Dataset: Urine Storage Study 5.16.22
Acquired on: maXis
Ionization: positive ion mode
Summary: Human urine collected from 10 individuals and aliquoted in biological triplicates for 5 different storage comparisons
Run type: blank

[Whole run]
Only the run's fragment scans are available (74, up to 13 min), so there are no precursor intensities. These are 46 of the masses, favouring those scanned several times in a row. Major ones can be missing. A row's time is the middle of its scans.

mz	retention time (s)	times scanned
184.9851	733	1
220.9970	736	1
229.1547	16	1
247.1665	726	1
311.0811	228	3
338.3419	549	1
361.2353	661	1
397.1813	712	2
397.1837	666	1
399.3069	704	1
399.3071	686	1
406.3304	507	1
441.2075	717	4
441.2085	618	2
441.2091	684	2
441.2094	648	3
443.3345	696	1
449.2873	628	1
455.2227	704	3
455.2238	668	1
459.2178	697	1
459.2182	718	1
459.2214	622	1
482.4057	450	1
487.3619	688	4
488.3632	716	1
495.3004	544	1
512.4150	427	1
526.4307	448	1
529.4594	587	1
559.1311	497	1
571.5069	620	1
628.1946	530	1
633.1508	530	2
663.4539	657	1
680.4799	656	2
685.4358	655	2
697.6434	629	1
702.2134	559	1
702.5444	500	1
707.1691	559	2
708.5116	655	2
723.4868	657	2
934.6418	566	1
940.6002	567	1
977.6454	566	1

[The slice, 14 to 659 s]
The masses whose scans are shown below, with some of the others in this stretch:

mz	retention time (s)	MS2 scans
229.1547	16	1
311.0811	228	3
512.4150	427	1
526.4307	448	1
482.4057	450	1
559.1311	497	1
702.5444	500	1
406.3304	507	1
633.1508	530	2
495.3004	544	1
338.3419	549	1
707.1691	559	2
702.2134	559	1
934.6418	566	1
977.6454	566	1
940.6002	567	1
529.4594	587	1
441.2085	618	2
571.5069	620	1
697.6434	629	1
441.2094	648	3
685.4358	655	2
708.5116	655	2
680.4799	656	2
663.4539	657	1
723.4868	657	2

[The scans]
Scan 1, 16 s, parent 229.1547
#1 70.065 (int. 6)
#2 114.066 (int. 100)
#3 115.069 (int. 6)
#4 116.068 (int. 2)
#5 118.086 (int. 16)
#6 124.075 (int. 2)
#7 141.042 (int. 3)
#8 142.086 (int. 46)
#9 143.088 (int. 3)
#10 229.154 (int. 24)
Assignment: [M]+ of C11H21N2O3; best candidate, uncertain: Tmap, CC(C(=O)N1CCCC1C(=O)[O-])[N+](C)(C)C. A better scan would help confirm this. Confidence 0.59.
Peaks: 70.065: C4H8N+ | 118.086: C5H12NO2+ | 142.086: C7H12NO2+ (C4H9NO lost) | 229.154: precursor
Structure candidates, most likely first: Tmap, CC(C(=O)N1CCCC1C(=O)[O-])[N+](C)(C)C as [M]+ (0.59) | C[N+](C)(C)CCC(=O)N1CCCC1C(=O)O as [M]+ (in silico) (0.03) | none of these (0.38)

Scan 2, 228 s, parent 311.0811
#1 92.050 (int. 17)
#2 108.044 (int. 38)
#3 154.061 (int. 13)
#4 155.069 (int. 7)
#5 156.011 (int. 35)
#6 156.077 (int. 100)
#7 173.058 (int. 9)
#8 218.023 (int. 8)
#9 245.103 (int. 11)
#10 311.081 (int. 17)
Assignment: [M+H]+ of C12H14N4O4S, probably Sulfadimethoxine, COc1cc(NS(=O)(=O)c2ccc(N)cc2)nc(OC)n1. Confidence 0.79. Class: Benzene and substituted derivatives.
Peaks: 92.050: C6H6N+ (piece *c1ccc(N)cc1) | 108.044: C6H6NO+ | 154.061: C6H8N3O2+ (piece *Nc1cc(OC)nc(OC)n1) | 155.069: C8H11O3+ | 156.011: C6H6NO2S+ (piece *S(=O)(=O)c1ccc(N)cc1) | 156.077: C6H10N3O2+ (piece *Nc1cc(OC)nc(OC)n1) | 218.023: C6H8N3O4S+ (piece *S(=O)(=O)Nc1cc(OC)nc(OC)n1) | 245.103: C12H13N4O2+ (H2O2S lost) | 311.081: precursor
Structure candidates for C12H14N4O4S [M+H]+, most likely first: Sulfadimethoxine, COc1cc(NS(=O)(=O)c2ccc(N)cc2)nc(OC)n1 (0.79) | sulphamoprine, COc1cc(OC)nc(NS(=O)(=O)c2ccc(N)cc2)n1 (0.09) | Sulfadoxine, COc1ncnc(NS(=O)(=O)c2ccc(N)cc2)c1OC (0.05) | none of these (0.07)

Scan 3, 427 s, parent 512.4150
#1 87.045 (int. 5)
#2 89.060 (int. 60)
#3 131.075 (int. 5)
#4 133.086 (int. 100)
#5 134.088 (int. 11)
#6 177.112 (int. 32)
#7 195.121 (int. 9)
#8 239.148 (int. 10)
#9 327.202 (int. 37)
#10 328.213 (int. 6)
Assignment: Ion C26H58NO8+, likely [M+NH4]+ of C26H54O8; structure open. Confidence 0.95.
Peaks: 87.045: C4H7O2+ | 89.060: C4H9O2+ | 133.086: C6H13O3+ | 177.112: C8H17O4+ | 195.121: C8H19O5+ | 239.148: C10H23O6+ | 327.202: C14H31O8+

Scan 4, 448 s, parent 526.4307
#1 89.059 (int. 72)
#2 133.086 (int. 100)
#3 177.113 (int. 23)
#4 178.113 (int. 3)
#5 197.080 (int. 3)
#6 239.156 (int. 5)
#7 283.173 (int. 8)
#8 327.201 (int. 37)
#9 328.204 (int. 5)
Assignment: Ion C27H60NO8+, likely [M+NH4]+ of C27H56O8; structure open. Confidence 0.98. Class: Organooxygen compounds.
Peaks: 283.173: C12H27O7+ | 327.201: C14H31O8+
Structure candidates for C27H56O8 [M+NH4]+, most likely first: CCCCCCCCCCCCCOCCOCCOCCOCCOCCOCCOCCO (0.19) | CCCCCCCCCCCC(C)OCCOCCOCCOCCOCCOCCOCCO (in silico) (0.10) | none of these (0.71)

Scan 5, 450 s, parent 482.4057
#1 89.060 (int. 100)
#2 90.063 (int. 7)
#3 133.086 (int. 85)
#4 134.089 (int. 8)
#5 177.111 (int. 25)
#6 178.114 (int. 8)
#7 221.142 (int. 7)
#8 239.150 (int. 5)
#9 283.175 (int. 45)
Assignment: Ion C25H56NO7+, likely [M+NH4]+ of C25H52O7; structure open. Confidence 0.88. Class: Organooxygen compounds.
Peaks: 239.150: C10H23O6+ | 283.175: C12H27O7+
Structure candidates for C25H52O7 [M+NH4]+, most likely first: CCCCCCCCCCCCCOCCOCCOCCOCCOCCOCCO (0.27) | CCCCCCCCCCCC(C)OCCOCCOCCOCCOCCOCCO (in silico) (0.08) | none of these (0.65)

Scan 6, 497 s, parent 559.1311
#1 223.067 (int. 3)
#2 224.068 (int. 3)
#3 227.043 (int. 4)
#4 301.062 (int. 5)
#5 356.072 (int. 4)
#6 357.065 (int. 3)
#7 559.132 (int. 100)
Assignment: Likely siloxane background ion. A better scan would help confirm this. Confidence 0.93.

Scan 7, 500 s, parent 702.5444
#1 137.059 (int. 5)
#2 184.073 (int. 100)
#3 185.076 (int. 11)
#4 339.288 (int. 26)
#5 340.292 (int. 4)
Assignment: Best ion formula, uncertain: C39H77NO7P+. Confidence 0.79. Class: Glycerophospholipids.
Peaks: 137.059: C8H9O2+ | 184.073: C5H15NO4P+ | 339.288: C21H39O3+

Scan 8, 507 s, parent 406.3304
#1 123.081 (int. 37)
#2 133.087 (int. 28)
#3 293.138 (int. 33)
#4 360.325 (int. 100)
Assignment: Ion formula C25H44NO3+; adduct and structure open. Confidence 0.92.
Peaks: 123.081: C8H11O+ | 360.325: C24H42NO+ (CH2O2 lost)
Structure candidates for C25H43NO3 [M+H]+, most likely first: 2-(1-methyl-4-octadecanoylpyrrol-2-yl)acetic acid, CCCCCCCCCCCCCCCCCC(=O)c1cc(CC(=O)O)n(C)c1 (0.09) | 2-amino-3-(4-hexadecoxyphenyl)propanoic acid, CCCCCCCCCCCCCCCCOc1ccc(CC(N)C(=O)O)cc1 (0.06) | none of these (0.85)

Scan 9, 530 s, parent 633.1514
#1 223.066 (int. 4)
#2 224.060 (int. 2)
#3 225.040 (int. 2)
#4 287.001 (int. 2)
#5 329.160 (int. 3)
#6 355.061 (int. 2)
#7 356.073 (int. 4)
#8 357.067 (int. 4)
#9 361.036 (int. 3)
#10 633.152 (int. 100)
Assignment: Likely siloxane background ion. A better scan would help confirm this. Confidence 0.93.

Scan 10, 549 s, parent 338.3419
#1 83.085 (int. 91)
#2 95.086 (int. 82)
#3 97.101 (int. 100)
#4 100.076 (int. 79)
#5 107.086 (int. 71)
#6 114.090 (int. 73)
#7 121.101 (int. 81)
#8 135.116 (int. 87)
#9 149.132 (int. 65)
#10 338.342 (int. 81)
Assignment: Ion C22H44NO+, likely [M+H]+ of C22H43NO; structure open. Confidence 0.96. Class: Fatty Acyls.
Peaks: 83.085: C6H11+ | 95.086: C7H11+ | 97.101: C7H13+ | 100.076: C5H10NO+ | 107.086: C8H11+ | 114.090: C6H12NO+ | 121.101: C9H13+ | 135.116: C10H15+ | 149.132: C11H17+ | 338.342: precursor

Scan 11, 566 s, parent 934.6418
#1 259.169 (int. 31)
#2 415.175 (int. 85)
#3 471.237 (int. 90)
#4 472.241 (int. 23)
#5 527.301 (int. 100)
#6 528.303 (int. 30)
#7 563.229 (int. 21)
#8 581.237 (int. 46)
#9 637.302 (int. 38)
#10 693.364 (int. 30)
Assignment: [M+NH4]+ of C56H84O10; best candidate, uncertain: CC(C)(C)c1cc(CCC(=O)OCC(CO)(COC(=O)CCc2cc(C(C)(C)C)c(O)c(C(C)(C)C)c2)COC(=O)CCc2cc(C(C)(C)C)c(O)c(C(C)(C)C)c2)cc(C(C)(C)C)c1O. A better scan would help confirm this. Confidence 0.64.
Peaks: 259.169: C17H23O2+ | 415.175: C23H27O7+ | 471.237: C27H35O7+ | 527.301: C31H43O7+ | 581.237: C32H37O10+ | 637.302: C36H45O10+ | 693.364: C40H53O10+
Structure candidates for C56H84O10 [M+NH4]+, most likely first: CC(C)(C)c1cc(CCC(=O)OCC(CO)(COC(=O)CCc2cc(C(C)(C)C)c(O)c(C(C)(C)C)c2)COC(=O)CCc2cc(C(C)(C)C)c(O)c(C(C)(C)C)c2)cc(C(C)(C)C)c1O (0.64) | none of these (0.36)

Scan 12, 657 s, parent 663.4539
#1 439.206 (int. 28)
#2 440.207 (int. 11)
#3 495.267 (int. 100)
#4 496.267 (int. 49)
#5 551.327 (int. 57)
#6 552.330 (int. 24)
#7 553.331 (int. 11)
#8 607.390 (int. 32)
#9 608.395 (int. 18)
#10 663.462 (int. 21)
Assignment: [M+H]+, C42H63O4P, CC(C)(C)c1ccc(OP(=O)(Oc2ccc(C(C)(C)C)cc2C(C)(C)C)Oc2ccc(C(C)(C)C)cc2C(C)(C)C)c(C(C)(C)C)c1, Tris(2,4-di-tert-butylphenyl)phosphate [level 2]. (Organic phosphoric acids and derivatives).
Peaks: 495.267: C30H40O4P+ | 551.327: C34H48O4P+ | 607.390: C38H56O4P+ (C4H8 lost)

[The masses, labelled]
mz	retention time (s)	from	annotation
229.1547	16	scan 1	tentatively Tmap, C11H21N2O3 [M]+
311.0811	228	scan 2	likely Sulfadimethoxine, C12H14N4O4S [M+H]+, often an added standard
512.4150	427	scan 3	probably C26H54O8 [M+NH4]+
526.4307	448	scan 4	probably C27H56O8 [M+NH4]+
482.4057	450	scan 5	probably C25H52O7 [M+NH4]+
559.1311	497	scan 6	probably a siloxane background ion
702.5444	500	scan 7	tentatively C39H77NO7P+
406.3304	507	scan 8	C25H44NO3+
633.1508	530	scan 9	probably a siloxane background ion
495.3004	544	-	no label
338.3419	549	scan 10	probably C22H43NO [M+H]+
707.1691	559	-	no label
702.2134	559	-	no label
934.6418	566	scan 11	tentatively CC(C)(C)c1cc(CCC(=O)OCC(CO)(COC(=O)CCc2cc(C(C)(C)C)c(O)c(C(C)(C)C)c2)COC(=O)CCc2cc(C(C)(C)C)c(O)c(C(C)(C)C)c2)cc(C(C)(C)C)c1O, C56H84O10 [M+NH4]+, usually a lab contaminant
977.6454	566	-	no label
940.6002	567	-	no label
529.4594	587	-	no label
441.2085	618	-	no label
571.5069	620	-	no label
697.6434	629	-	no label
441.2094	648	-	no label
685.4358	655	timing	probably [M+Na]+ of the molecule that gives 663.4539 (putatively Tris(2,4-di-tert-butylphenyl)phosphate), usually a lab contaminant
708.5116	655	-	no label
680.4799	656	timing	probably [M+NH4]+ of the molecule that gives 663.4539 (putatively Tris(2,4-di-tert-butylphenyl)phosphate), usually a lab contaminant
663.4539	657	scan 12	putatively Tris(2,4-di-tert-butylphenyl)phosphate, C42H63O4P [M+H]+, usually a lab contaminant
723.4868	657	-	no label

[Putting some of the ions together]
- At 657 s, 3 masses probably come from one molecule, putatively Tris(2,4-di-tert-butylphenyl)phosphate (C42H63O4P), usually a lab contaminant: 663.4539 [M+H]+, 685.4358 [M+Na]+ and 680.4799 [M+NH4]+.